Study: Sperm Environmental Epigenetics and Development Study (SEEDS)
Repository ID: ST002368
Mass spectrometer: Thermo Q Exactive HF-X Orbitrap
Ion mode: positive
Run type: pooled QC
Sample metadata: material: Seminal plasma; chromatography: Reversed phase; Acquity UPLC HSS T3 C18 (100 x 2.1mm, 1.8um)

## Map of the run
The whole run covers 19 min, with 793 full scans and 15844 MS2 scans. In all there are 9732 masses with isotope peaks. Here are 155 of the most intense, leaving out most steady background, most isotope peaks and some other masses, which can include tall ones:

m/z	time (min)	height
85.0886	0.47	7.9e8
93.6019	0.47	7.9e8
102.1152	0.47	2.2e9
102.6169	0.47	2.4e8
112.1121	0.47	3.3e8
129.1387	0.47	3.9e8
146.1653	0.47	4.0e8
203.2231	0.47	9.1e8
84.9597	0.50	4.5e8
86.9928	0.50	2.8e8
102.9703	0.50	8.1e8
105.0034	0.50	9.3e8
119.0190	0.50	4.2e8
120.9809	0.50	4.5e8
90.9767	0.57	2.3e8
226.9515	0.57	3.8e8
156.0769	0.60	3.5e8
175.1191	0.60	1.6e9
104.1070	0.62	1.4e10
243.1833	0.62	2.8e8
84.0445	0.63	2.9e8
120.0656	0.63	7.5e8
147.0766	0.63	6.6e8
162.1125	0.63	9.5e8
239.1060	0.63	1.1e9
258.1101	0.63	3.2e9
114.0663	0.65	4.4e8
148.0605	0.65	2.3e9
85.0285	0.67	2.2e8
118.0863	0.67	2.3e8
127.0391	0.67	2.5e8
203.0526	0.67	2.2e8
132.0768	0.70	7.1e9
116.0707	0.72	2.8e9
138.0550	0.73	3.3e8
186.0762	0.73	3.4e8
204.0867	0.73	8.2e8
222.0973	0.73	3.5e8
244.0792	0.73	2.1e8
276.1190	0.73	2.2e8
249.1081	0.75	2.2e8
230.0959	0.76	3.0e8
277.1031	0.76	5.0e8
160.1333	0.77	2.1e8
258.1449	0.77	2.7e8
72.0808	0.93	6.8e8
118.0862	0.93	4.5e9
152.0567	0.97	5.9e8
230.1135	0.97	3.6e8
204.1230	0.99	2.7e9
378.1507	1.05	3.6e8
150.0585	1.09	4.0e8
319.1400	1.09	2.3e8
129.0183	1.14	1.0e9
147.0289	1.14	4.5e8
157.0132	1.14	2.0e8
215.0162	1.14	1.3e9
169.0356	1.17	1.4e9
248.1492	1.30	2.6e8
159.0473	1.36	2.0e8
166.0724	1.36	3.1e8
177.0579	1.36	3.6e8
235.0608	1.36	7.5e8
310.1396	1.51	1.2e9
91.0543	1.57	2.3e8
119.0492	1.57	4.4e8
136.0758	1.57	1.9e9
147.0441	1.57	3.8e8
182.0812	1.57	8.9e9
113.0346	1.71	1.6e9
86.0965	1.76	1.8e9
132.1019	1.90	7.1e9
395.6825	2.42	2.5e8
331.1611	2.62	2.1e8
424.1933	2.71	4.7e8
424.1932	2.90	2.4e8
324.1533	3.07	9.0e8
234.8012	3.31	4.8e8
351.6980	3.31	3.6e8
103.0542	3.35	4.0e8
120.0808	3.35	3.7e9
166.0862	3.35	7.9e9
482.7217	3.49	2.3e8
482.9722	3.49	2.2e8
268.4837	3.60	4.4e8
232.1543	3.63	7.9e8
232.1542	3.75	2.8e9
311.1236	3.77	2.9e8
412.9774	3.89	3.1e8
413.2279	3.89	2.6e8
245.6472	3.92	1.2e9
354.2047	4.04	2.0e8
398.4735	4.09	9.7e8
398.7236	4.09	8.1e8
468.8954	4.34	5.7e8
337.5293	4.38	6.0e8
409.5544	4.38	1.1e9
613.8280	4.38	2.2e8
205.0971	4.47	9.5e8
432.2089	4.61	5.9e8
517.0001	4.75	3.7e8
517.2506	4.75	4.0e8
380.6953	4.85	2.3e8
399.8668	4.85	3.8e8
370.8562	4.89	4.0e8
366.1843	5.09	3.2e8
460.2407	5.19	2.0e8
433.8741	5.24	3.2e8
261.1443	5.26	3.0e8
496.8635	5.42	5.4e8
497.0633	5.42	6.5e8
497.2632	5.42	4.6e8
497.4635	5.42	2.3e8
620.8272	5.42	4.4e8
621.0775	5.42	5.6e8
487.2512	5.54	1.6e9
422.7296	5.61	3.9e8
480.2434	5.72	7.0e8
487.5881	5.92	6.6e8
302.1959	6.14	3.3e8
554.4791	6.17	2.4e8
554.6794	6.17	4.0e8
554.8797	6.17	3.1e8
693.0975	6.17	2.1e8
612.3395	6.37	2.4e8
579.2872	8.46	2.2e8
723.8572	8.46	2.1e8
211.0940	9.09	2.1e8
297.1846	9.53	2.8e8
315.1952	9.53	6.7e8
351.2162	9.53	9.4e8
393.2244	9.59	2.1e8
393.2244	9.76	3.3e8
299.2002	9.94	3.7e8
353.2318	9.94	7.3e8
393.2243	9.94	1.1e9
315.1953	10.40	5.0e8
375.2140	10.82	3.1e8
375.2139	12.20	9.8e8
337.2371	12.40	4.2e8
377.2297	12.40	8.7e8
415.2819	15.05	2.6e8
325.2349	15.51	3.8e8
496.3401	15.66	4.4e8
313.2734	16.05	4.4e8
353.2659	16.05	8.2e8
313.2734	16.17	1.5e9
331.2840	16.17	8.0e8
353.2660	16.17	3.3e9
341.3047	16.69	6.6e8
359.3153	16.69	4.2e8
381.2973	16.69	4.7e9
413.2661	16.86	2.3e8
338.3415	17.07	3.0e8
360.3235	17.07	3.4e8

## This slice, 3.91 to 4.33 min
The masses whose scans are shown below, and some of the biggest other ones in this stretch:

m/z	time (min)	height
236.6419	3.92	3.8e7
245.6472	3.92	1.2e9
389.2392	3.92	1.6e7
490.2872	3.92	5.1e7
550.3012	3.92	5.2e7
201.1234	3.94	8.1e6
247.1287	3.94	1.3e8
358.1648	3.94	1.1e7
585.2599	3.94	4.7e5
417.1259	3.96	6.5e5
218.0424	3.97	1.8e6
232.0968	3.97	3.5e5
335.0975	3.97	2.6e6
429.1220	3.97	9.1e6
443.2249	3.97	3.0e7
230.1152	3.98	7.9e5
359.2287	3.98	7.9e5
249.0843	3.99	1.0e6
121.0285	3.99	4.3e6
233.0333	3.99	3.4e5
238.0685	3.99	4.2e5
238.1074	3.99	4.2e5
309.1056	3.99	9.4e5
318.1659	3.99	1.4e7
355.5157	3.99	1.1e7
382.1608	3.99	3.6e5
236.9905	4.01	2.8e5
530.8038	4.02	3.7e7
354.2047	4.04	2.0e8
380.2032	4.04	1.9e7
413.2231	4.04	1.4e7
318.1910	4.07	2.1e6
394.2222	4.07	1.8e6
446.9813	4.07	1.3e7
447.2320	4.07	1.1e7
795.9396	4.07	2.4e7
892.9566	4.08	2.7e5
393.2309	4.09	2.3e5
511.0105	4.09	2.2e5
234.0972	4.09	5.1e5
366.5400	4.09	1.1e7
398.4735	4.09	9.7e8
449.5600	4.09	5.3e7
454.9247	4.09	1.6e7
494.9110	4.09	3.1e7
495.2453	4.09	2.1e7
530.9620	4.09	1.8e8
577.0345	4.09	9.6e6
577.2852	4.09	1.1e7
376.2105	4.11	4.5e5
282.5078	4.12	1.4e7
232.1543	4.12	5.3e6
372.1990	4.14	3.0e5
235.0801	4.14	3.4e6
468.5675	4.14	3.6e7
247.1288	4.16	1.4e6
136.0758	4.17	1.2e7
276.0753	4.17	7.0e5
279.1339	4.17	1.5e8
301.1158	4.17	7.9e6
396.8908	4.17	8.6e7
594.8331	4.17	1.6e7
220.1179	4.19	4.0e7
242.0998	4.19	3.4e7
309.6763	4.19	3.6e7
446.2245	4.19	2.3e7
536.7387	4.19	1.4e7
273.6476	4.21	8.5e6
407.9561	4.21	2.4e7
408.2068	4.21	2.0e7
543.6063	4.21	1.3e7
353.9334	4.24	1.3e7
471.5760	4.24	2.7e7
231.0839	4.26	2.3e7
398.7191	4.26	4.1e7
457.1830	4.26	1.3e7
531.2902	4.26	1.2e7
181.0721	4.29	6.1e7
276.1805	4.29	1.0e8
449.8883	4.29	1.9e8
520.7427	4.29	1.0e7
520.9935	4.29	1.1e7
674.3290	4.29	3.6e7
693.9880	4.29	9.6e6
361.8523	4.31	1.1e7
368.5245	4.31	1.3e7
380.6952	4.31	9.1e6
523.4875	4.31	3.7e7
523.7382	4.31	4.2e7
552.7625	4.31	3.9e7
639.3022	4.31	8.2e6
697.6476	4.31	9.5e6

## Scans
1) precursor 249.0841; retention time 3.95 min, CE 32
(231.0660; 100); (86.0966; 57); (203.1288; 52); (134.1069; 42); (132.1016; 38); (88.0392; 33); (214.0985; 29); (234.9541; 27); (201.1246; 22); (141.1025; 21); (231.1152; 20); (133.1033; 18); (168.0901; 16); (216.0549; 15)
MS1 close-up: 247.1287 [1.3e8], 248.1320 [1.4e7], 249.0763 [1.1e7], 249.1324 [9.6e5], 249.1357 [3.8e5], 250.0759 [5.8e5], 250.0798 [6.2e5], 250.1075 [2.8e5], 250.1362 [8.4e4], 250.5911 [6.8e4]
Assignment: Small ions: 141.1025 C7H13N2O+, 88.0392 C3H6NO2+, 86.0966 C5H12N+. Often a marker: 86.0966 (leucine or isoleucine immonium); isomers are possible. Formula: undetermined. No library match. The spectrum may be mixed.

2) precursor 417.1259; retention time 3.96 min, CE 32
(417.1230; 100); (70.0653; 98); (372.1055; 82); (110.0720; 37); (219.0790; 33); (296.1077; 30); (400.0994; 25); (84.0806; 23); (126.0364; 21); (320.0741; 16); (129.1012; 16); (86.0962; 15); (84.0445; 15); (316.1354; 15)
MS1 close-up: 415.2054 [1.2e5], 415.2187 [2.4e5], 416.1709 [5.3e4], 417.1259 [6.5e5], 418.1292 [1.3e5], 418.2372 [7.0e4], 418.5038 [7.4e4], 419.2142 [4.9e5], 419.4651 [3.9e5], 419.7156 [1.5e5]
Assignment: Neutral losses: NH3 to 400.0994, CH3NO to 372.1055. Small ions: 86.0962 C5H12N+, 84.0806 C5H10N+, 84.0445 C4H6NO+, 70.0653 C4H8N+. Often a marker: 86.0962 (leucine or isoleucine immonium), 84.0806 (lysine or pipecolate immonium), 84.0445 (glutamate or glutamine fragment); isomers are possible. Formula: undetermined. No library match.

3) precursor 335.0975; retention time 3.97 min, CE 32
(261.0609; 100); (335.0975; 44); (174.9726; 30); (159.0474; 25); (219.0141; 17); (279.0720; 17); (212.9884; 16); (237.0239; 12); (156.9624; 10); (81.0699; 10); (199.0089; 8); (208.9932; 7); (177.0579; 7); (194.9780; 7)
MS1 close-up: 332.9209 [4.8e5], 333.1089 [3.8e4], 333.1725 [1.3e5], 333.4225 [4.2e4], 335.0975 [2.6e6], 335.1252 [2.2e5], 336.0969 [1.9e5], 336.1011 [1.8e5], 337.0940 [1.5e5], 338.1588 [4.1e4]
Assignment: Small ions: 81.0699 C6H9+. Ranked ion formulas (unconfirmed): C10H21N2NaO7P+ 0.36; C14H23O5S2+ 0.10. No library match.

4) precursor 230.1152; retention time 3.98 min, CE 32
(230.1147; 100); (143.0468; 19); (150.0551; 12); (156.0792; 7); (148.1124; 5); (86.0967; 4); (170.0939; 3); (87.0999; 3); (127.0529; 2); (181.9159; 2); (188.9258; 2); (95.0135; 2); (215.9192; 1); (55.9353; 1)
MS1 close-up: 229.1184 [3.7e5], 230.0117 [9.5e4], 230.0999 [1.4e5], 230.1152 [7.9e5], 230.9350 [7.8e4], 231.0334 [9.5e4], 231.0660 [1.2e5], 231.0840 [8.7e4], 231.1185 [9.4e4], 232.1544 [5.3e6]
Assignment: Ion C12H17NNaO2+, likely [M+Na]+ of C12H17NO2; structure open. (p = 0.81).
Peaks: 230.1147: precursor; 170.0939: C10H13NNa+ (C2H4O2 lost); 156.0792: C9H11NNa+ (C3H6O2 lost); 150.0551: C8H8NO2+ (C4H9Na lost); 148.1124: C10H14N+ (C2H3NaO2 lost); 143.0468: C8H8NaO+ (C4H9NO lost); 95.0135: C5H3O2+; 86.0967: C5H12N+

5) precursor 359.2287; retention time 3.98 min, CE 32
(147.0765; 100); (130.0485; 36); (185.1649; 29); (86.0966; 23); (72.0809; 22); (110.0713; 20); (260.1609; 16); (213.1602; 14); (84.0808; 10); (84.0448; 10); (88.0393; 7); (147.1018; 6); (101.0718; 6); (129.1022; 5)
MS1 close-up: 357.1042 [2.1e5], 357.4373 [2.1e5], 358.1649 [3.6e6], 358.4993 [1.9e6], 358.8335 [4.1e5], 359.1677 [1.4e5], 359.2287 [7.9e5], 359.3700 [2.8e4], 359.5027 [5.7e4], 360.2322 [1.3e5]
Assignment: Ion C16H31N4O5+, likely [M+H]+ of C16H30N4O5; structure open. (p = 0.97) Likely class: Polypeptides. The spectrum may be mixed.
Structure candidates for C16H30N4O5 [M+H]+, most likely first: Val-Leu-Gln, CC(C)CC(NC(=O)C(N)C(C)C)C(=O)NC(CCC(N)=O)C(=O)O 21%; Val-Ile-Gln, CCC(C)C(NC(=O)C(N)C(C)C)C(=O)NC(CCC(N)=O)C(=O)O 12%; other 67%
Peaks: 260.1609: C11H22N3O4+ (C5H9NO lost); 213.1602: C11H21N2O2+; 185.1649: C10H21N2O+; 147.1018: C7H15O3+; 147.0765: C5H11N2O3+; 129.1022: C6H13N2O+; 110.0713: C5H8N3+; 101.0718: C4H9N2O+; 88.0393: C3H6NO2+; 86.0966: C5H12N+; 84.0808: C5H10N+; 84.0448: C4H6NO+; 72.0809: C4H10N+

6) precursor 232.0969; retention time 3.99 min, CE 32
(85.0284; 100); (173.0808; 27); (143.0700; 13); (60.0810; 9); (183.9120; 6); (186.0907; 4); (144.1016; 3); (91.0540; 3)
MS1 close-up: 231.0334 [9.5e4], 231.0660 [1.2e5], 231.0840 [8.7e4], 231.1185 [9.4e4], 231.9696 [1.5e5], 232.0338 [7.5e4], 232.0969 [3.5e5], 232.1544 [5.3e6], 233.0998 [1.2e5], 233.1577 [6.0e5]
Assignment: Ion formula probably C13H14NO3+. (p = 0.81) The spectrum may be mixed.
Peaks: 143.0700: C7H11O3+ (C6H3N lost); 85.0284: C4H5O2+

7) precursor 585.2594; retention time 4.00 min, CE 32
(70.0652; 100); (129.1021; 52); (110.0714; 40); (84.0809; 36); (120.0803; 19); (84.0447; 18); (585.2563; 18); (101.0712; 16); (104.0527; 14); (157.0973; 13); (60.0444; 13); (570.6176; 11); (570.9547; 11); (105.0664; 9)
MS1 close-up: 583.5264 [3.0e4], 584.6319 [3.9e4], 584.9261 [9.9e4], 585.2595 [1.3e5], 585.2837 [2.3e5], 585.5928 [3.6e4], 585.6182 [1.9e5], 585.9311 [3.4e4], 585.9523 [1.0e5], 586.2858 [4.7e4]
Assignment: Small ions: 157.0973 C7H13N2O2+, 129.1021 C6H13N2O+, 120.0803 C8H10N+, 110.0714 C5H8N3+, 105.0664 C3H9N2O2+, 101.0712 C4H9N2O+, 84.0809 C5H10N+, 84.0447 C4H6NO+, 70.0652 C4H8N+, 60.0444 C2H6NO+. Often a marker: 120.0803 (phenylalanine immonium), 110.0714 (histidine immonium), 84.0809 (lysine or pipecolate immonium); isomers are possible. Ranked ion formulas (unconfirmed): C26H41N4O9S+ 0.17. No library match. The spectrum may be mixed.

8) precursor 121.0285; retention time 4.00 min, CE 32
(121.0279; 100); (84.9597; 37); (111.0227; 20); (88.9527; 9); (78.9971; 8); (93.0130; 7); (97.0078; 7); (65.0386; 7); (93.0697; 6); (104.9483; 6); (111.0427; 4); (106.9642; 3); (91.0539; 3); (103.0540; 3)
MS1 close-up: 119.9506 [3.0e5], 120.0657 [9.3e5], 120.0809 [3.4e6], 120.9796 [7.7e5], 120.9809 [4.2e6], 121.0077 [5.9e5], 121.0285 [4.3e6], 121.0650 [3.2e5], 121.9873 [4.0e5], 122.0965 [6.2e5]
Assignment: Ion formula C7H5O2+; adduct and structure open. May be an in-source fragment. The spectrum may be mixed.

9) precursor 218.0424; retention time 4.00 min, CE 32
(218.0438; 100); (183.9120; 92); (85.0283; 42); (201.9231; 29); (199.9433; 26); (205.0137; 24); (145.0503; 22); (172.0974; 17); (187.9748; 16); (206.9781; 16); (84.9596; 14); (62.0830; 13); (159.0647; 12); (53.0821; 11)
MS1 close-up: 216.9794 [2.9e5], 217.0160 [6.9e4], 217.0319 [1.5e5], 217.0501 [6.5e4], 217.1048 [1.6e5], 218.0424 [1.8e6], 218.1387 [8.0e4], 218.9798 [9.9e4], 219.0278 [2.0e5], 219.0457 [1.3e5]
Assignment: Ion formula C9H9NNaO4+; adduct and structure open. This ion alone may not settle the call. Some main peaks are unassigned, so the spectrum may be mixed.

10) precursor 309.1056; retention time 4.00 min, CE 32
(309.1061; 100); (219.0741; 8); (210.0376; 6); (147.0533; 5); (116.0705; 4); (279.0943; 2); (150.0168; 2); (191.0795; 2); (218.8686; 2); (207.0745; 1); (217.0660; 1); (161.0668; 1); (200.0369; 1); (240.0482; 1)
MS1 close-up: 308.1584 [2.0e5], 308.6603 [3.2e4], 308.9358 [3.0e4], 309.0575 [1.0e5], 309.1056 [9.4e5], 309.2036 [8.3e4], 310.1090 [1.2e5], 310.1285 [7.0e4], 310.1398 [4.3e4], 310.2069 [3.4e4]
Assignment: Ion formula probably C12H18N2NaO6+. (p = 0.64).
Peaks: 309.1061: precursor; 279.0943: C11H16N2NaO5+ (CH2O lost); 240.0482: C8H11NNaO6+ (C4H7N lost); 219.0741: C9H12N2NaO3+ (C3H6O3 lost); 210.0376: C7H9NNaO5+ (C5H9NO lost); 207.0745: C8H12N2NaO3+; 191.0795: C8H12N2NaO2+; 150.0168: C5H5NNaO3+; 147.0533: C6H8N2NaO+; 116.0705: C5H10NO2+

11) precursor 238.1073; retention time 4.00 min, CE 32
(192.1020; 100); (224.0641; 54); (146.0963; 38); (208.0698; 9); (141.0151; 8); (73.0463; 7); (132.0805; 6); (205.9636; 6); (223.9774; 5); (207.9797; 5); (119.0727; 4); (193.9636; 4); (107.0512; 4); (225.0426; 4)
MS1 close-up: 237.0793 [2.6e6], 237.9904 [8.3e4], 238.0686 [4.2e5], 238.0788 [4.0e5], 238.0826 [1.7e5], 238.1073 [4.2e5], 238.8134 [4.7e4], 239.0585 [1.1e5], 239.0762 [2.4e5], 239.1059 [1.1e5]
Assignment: Tentatively 1-carboxyethylphenylalanine, CC(NC(Cc1ccccc1)C(=O)O)C(=O)O (C12H15NO4, [M+H]+). (p = 0.53) Likely class: Carboxylic acids and derivatives. The spectrum may be mixed.
Structure candidates for C12H15NO4 [M+H]+, most likely first: 1-carboxyethylphenylalanine, CC(NC(Cc1ccccc1)C(=O)O)C(=O)O 53%; other 47%
Peaks: 192.1020: C11H14NO2+ (CH2O2 lost); 146.0963: C10H12N+ (C2H4O4 lost); 132.0805: C9H10N+

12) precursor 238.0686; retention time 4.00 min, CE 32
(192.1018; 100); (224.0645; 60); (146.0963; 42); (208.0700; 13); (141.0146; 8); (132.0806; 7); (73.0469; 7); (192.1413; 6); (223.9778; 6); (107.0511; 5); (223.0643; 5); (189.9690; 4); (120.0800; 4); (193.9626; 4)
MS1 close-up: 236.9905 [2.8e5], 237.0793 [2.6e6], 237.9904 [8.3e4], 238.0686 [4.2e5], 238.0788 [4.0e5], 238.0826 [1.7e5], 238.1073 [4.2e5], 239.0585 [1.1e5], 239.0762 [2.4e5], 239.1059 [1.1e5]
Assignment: Formula: undetermined. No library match. The spectrum may be mixed.

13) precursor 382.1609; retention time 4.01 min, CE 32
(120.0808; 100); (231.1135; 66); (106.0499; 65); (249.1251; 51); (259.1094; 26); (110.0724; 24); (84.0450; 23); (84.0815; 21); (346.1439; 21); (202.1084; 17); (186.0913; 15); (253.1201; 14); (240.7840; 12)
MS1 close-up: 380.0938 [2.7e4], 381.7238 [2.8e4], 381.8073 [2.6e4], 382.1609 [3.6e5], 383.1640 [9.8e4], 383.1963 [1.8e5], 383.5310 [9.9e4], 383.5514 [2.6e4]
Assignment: Tentatively Glu-Phe-Ser, NC(CCC(=O)O)C(=O)NC(Cc1ccccc1)C(=O)NC(CO)C(=O)O or a related isomer (C17H23N3O7, [M+H]+). (p = 0.67). Likely class: Polypeptides.
Peaks: 231.1135: C13H15N2O2+; 202.1084: C9H16NO4+; 186.0913: C12H12NO+; 120.0808: C8H10N+; 106.0499: C3H8NO3+; 84.0815: C5H10N+; 84.0450: C4H6NO+

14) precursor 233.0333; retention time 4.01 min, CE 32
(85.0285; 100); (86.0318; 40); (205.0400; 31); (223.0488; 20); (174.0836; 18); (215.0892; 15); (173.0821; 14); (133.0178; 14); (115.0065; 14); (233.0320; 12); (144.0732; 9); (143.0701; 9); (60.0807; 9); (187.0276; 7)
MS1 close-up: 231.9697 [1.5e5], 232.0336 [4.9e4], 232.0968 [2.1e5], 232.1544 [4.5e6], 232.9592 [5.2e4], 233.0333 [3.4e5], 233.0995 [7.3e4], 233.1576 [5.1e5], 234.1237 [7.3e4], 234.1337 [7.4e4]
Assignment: Probably not a sample metabolite as such: calcium adduct ion, CaC7H13O6+. A better scan would help confirm this. (p = 0.71) The spectrum may be mixed.

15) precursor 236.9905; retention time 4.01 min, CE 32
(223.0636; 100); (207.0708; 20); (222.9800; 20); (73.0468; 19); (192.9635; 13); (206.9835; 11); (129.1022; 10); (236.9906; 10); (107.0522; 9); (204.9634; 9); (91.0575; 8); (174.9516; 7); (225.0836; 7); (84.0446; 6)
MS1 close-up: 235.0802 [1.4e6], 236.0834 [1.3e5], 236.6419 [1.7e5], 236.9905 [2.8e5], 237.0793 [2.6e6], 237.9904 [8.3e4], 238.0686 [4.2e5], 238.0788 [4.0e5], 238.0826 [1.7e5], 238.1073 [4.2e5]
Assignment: Reads as siloxane background ion. (p = 0.95) The spectrum may be mixed.

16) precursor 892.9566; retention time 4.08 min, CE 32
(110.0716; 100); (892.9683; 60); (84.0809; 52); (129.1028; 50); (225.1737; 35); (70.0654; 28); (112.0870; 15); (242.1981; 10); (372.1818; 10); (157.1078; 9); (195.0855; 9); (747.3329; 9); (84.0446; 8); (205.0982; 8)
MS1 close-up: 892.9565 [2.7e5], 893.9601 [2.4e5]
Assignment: Small ions: 129.1028 C6H13N2O+, 112.0870 C5H10N3+, 110.0716 C5H8N3+, 84.0809 C5H10N+, 84.0446 C4H6NO+, 70.0654 C4H8N+. Often a marker: 110.0716 (histidine immonium), 84.0809 (lysine or pipecolate immonium), 70.0654 (proline immonium); isomers are possible. Formula: undetermined. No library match.

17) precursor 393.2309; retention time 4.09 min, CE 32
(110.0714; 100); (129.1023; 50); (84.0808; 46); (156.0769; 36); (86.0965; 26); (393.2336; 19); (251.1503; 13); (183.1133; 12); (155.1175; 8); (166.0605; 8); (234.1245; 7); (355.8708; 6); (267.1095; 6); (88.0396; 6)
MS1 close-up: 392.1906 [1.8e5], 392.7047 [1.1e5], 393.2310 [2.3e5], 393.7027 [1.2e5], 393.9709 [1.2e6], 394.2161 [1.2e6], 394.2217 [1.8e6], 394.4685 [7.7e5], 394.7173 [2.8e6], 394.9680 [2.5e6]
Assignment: Small ions: 156.0769 C6H10N3O2+, 129.1023 C6H13N2O+, 110.0714 C5H8N3+, 88.0396 C3H6NO2+, 86.0965 C5H12N+, 84.0808 C5H10N+. Often a marker: 110.0714 (histidine immonium), 86.0965 (leucine or isoleucine immonium), 84.0808 (lysine or pipecolate immonium); isomers are possible. Formula: undetermined. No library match. The spectrum may be mixed.

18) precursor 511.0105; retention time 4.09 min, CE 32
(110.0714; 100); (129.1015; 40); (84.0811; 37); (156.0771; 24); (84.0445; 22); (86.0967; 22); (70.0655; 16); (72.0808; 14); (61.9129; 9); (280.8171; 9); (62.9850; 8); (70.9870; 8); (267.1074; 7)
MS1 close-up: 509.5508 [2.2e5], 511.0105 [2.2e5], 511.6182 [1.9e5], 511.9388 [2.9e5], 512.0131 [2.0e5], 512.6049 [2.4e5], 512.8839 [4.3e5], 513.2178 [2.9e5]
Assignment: Small ions: 156.0771 C6H10N3O2+, 110.0714 C5H8N3+, 86.0967 C5H12N+, 84.0811 C5H10N+, 84.0445 C4H6NO+, 72.0808 C4H10N+, 70.0655 C4H8N+. Often a marker: 110.0714 (histidine immonium), 86.0967 (leucine or isoleucine immonium), 84.0811 (lysine or pipecolate immonium); isomers are possible. Formula: undetermined. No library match.

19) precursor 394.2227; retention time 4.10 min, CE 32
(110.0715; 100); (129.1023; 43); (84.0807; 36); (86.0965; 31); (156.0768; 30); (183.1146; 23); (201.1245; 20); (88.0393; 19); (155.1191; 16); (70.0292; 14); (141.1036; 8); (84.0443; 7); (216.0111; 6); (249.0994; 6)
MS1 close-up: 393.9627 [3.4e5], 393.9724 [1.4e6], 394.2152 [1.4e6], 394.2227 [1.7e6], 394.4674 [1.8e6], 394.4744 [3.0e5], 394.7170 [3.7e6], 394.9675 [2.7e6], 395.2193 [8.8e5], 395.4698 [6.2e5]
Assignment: Small ions: 156.0768 C6H10N3O2+, 129.1023 C6H13N2O+, 110.0715 C5H8N3+, 88.0393 C3H6NO2+, 86.0965 C5H12N+, 84.0807 C5H10N+, 84.0443 C4H6NO+, 70.0292 C3H4NO+. Often a marker: 110.0715 (histidine immonium), 86.0965 (leucine or isoleucine immonium), 84.0807 (lysine or pipecolate immonium); isomers are possible. Formula: undetermined. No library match. The spectrum may be mixed.

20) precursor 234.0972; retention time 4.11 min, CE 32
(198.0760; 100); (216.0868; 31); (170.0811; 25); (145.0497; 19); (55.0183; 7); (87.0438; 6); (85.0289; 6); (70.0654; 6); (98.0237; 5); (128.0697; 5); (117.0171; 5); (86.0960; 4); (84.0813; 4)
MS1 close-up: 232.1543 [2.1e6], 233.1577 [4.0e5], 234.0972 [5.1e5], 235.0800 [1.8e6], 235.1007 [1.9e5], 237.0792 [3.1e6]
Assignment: Neutral losses: H2O to 216.0868, 2 H2O to 198.0760, CH2O2 + H2O to 170.0811. Small ions: 170.0811 C8H12NO3+, 145.0497 C6H9O4+, 98.0237 C4H4NO2+, 87.0438 C4H7O2+, 85.0289 C4H5O2+, 70.0654 C4H8N+, 55.0183 C3H3O+. Formula: undetermined. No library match.

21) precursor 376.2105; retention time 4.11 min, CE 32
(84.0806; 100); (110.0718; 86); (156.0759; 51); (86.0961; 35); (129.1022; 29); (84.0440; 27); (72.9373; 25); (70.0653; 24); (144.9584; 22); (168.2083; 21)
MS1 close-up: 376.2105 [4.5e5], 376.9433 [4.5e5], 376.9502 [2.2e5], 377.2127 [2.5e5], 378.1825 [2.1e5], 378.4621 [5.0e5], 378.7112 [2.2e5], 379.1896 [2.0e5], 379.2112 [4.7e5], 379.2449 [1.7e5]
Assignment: Small ions: 129.1022 C6H13N2O+, 86.0961 C5H12N+, 84.0806 C5H10N+, 84.0440 C4H6NO+, 70.0653 C4H8N+. Often a marker: 86.0961 (leucine or isoleucine immonium), 84.0806 (lysine or pipecolate immonium), 84.0440 (glutamate or glutamine fragment); isomers are possible. Formula: undetermined. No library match. The spectrum may be mixed.

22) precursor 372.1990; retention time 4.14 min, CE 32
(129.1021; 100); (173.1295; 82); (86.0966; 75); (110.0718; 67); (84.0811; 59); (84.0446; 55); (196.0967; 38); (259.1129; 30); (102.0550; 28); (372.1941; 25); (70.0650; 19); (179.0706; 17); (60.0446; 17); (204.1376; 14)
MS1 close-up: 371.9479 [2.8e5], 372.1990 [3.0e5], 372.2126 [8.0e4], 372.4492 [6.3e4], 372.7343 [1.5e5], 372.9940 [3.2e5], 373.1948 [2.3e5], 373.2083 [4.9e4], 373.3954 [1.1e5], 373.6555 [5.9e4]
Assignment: Ion formula probably C14H26N7O5+. This ion alone may not settle the call. (p = 0.87) The spectrum may be mixed.
Peaks: 196.0967: C10H14NO3+; 173.1295: C8H17N2O2+; 129.1021: C6H13N2O+; 110.0718: C5H8N3+; 102.0550: C4H8NO2+; 86.0966: C5H12N+; 84.0811: C5H10N+; 84.0446: C4H6NO+; 70.0650: C4H8N+; 60.0446: C2H6NO+

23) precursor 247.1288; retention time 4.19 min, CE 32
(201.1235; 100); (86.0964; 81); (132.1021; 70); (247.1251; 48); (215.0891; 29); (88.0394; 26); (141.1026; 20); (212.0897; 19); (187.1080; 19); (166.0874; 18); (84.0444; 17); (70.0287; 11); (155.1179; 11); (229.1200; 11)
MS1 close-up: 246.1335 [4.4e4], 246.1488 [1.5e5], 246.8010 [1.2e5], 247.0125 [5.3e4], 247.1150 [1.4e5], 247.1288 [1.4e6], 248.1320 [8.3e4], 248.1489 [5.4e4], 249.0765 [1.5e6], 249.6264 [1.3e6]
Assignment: Ion C10H19N2O5+, likely [M+H]+ of C10H18N2O5; structure open. (p = 0.94).
Structure candidates for C10H18N2O5 [M+H]+, most likely first: beta-Aspartylleucine, CC(C)CC(NC(=O)CC(N)C(=O)O)C(=O)O 43%; Asp-Ile, CCC(C)C(NC(=O)C(N)CC(=O)O)C(=O)O 3%; other 54%
Peaks: 201.1235: C9H17N2O3+ (CH2O2 lost); 187.1080: C8H15N2O3+ (C2H4O2 lost); 166.0874: C9H12NO2+; 155.1179: C8H15N2O+ (C2H4O4 lost); 141.1026: C7H13N2O+; 132.1021: C6H14NO2+; 88.0394: C3H6NO2+; 86.0964: C5H12N+; 84.0444: C4H6NO+; 70.0287: C3H4NO+

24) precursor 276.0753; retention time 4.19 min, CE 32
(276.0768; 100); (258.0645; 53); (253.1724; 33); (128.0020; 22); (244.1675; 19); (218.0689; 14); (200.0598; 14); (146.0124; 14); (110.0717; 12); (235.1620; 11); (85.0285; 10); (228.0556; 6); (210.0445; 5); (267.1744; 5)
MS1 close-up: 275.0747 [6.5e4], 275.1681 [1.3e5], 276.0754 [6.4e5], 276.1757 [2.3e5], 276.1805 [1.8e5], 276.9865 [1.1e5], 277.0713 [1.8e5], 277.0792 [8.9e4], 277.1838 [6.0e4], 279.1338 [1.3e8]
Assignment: Reads as metal adduct ion. A better scan would help confirm this. (p = 0.72)

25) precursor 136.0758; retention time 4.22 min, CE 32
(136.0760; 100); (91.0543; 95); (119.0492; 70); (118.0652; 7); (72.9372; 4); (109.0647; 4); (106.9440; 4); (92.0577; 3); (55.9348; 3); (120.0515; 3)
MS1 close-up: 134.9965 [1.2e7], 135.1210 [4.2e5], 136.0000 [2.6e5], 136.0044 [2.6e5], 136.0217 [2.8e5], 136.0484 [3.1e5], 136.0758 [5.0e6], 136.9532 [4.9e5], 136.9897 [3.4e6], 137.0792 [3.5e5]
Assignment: Ion formula C8H10NO+; adduct and structure open. (p = 1.00).
Peaks: 136.0760: precursor; 119.0492: C8H7O+ (NH3 lost); 118.0652: C8H8N+ (H2O lost); 109.0647: C7H9O+ (HCN lost); 91.0543: C7H7+ (CH3NO lost)

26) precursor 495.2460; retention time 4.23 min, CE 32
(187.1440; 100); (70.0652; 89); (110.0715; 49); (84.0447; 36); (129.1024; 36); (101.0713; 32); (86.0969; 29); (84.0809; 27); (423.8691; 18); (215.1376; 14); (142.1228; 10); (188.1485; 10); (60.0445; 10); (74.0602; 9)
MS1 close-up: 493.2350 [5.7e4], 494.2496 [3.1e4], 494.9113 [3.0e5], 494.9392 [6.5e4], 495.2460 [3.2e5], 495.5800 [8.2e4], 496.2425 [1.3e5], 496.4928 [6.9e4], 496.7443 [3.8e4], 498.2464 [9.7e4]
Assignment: Small ions: 142.1228 C8H16NO+, 129.1024 C6H13N2O+, 110.0715 C5H8N3+, 101.0713 C4H9N2O+, 86.0969 C5H12N+, 84.0809 C5H10N+, 84.0447 C4H6NO+, 74.0602 C3H8NO+, 70.0652 C4H8N+, 60.0445 C2H6NO+. Often a marker: 110.0715 (histidine immonium), 86.0969 (leucine or isoleucine immonium), 84.0809 (lysine or pipecolate immonium); isomers are possible. Formula: undetermined. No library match. The spectrum may be mixed.

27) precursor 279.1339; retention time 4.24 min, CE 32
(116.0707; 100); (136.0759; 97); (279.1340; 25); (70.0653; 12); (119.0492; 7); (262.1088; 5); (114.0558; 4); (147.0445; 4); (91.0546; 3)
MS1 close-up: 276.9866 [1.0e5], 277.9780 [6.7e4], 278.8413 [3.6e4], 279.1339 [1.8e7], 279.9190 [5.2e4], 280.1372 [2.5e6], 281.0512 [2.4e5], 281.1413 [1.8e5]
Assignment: tyrosyl-proline, C14H18N2O4, [M+H]+, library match (level 2). SMILES NC(Cc1ccc(O)cc1)C(=O)N1CCCC1C(=O)O. Compound class: Organic acids and derivatives / Carboxylic acids and derivatives.
Peaks: 279.1340: precursor; 147.0445: C9H7O2+; 136.0759: C8H10NO+ tyrosine immonium; 119.0492: C8H7O+; 116.0707: C5H10NO2+ (*N1CCCC1C(=O)O); 114.0558: C5H8NO2+ (*N1CCCC1C(=O)O); 91.0546: C7H7+ benzyl/tropylium; 70.0653: C4H8N+ pyrrolinium (proline/pyrrolidine immonium)

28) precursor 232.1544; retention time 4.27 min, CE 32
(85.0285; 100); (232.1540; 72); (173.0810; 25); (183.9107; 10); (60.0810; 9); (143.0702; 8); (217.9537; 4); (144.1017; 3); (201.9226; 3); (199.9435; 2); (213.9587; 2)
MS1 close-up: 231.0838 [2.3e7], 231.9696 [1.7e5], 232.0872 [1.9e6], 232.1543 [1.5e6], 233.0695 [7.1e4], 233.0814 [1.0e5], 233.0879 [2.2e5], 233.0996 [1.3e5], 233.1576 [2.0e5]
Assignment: C11H22NO4, seen as [M]+: CAR 4:0. Belongs to acylcarnitine.
Peaks: 232.1540: precursor; 173.0810: C8H13O4+ (C3H9N lost); 144.1017: C7H14NO2+ (C4H8O2 lost); 85.0285: C4H5O2+; 60.0810: C3H10N+

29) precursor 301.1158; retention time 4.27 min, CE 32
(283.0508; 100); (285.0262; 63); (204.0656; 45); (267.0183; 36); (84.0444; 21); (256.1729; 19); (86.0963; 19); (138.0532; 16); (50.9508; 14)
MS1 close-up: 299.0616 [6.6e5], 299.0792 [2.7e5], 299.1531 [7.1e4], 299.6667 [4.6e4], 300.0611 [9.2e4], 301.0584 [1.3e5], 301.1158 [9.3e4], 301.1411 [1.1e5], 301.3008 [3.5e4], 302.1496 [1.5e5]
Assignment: Appears at about the same time as scan 27, and together they fit one molecule, C14H18N2O4, as [M+H]+ there and [M+Na]+ here. The ion is then C14H18N2NaO4+.

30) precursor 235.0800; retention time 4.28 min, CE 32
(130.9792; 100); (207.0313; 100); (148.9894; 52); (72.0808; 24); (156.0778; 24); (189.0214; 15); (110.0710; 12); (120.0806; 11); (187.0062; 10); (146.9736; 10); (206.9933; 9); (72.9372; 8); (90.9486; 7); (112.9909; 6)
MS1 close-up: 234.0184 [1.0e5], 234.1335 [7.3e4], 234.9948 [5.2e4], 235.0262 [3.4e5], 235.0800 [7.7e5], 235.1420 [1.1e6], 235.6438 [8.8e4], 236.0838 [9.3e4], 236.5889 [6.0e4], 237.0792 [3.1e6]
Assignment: Small ions: 110.0710 C5H8N3+, 72.0808 C4H10N+. Formula: undetermined. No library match. The spectrum may be mixed.

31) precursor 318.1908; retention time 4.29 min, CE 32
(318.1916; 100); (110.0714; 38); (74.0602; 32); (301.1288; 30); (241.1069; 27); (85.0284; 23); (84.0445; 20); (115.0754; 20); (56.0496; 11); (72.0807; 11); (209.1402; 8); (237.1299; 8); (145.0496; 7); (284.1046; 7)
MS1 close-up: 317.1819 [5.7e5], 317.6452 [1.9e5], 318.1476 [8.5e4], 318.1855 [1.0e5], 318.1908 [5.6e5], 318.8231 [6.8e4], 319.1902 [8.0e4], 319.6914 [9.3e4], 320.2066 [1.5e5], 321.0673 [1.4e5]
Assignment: acylcarnitine; CAR 8:1;O2; C15H27NO6; [M+H]+.
Peaks: 318.1916: precursor; 241.1069: C12H17O5+; 209.1402: C12H19NO2+•; 145.0496: C6H9O4+; 115.0754: C6H11O2+; 85.0284: C4H5O2+; 84.0445: C4H6NO+; 74.0602: C3H8NO+; 72.0807: C4H10N+; 56.0496: C3H6N+

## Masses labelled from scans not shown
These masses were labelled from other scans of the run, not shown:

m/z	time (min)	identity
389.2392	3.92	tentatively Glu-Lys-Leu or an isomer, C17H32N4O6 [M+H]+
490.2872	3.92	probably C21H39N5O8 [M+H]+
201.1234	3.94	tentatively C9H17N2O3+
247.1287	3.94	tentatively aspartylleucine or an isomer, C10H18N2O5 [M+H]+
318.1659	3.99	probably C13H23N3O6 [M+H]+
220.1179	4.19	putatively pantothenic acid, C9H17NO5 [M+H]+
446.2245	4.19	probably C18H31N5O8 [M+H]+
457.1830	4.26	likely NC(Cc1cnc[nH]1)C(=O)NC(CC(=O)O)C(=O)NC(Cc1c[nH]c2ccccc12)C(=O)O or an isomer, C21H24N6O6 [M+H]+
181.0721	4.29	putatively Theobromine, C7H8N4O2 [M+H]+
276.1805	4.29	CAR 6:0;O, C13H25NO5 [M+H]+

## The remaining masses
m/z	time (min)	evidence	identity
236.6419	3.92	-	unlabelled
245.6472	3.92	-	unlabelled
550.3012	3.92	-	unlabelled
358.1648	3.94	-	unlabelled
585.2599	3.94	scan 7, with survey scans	probably an isotope peak of 584.9261
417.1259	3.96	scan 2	unlabelled
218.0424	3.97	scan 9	probably C9H9NNaO4+ (the spectrum may be mixed)
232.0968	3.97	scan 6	tentatively C13H14NO3+ (the spectrum may be mixed)
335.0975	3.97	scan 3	unlabelled
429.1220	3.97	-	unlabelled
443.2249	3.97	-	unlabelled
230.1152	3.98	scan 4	probably C12H17NO2 [M+Na]+
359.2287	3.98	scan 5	probably C16H30N4O5 [M+H]+ (the spectrum may be mixed)
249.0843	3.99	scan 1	unlabelled
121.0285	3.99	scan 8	probably C7H5O2+ (the spectrum may be mixed)
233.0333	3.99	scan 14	probably a calcium adduct ion
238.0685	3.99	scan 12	unlabelled
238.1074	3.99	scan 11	tentatively 1-carboxyethylphenylalanine, C12H15NO4 [M+H]+ (the spectrum may be mixed)
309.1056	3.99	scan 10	tentatively C12H18N2NaO6+
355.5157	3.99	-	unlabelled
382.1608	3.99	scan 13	tentatively Glu-Phe-Ser or an isomer, C17H23N3O7 [M+H]+
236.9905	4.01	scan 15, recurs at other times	probably a siloxane background ion (perhaps background, or a peak's tail)
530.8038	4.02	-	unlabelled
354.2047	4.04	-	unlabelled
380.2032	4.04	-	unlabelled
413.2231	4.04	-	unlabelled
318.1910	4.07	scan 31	CAR 8:1;O2, C15H27NO6 [M+H]+
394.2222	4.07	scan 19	unlabelled
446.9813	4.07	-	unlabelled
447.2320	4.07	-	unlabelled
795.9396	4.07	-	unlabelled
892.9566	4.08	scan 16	unlabelled
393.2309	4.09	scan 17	unlabelled
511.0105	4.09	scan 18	unlabelled
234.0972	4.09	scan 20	unlabelled
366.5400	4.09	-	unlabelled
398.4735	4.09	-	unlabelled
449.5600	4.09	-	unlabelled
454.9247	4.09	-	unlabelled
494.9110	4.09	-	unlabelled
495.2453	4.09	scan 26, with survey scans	probably an isotope peak of 494.9110
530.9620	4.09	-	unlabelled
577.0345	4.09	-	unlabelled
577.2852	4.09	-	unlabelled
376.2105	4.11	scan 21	unlabelled
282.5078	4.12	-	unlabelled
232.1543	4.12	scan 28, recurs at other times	putatively CAR 4:0, C11H22NO4 [M]+ (perhaps background, or a peak's tail)
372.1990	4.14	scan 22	tentatively C14H26N7O5+ (the spectrum may be mixed)
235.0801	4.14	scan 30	unlabelled
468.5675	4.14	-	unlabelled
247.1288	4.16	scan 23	probably C10H18N2O5 [M+H]+
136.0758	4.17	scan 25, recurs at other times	C8H10NO+ (perhaps background, or a peak's tail)
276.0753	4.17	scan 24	probably a metal adduct ion
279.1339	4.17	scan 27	putatively tyrosyl-proline, C14H18N2O4 [M+H]+
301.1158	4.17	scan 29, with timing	probably [M+Na]+ of the molecule that gives 279.1339 (putatively tyrosyl-proline)
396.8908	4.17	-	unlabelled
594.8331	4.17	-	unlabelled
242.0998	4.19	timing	probably [M+Na]+ of the molecule that gives 220.1179 (putatively pantothenic acid)
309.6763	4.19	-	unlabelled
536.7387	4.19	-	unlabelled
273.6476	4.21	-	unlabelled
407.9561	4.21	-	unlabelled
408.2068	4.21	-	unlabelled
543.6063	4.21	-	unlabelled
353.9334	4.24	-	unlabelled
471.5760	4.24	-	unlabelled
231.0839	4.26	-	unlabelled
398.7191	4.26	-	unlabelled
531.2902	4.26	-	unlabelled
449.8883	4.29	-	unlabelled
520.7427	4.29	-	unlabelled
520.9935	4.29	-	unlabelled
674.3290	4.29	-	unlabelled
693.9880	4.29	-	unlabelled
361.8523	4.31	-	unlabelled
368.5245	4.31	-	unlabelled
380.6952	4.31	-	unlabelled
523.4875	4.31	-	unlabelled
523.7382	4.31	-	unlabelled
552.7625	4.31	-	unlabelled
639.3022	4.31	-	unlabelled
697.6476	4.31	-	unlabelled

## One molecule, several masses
- At 4.17 min, 2 masses probably come from one molecule, putatively tyrosyl-proline (C14H18N2O4): 279.1339 [M+H]+ and 301.1158 [M+Na]+.
- At 4.19 min, 2 masses probably come from one molecule, putatively pantothenic acid (C9H17NO5): 220.1179 [M+H]+ and 242.0998 [M+Na]+.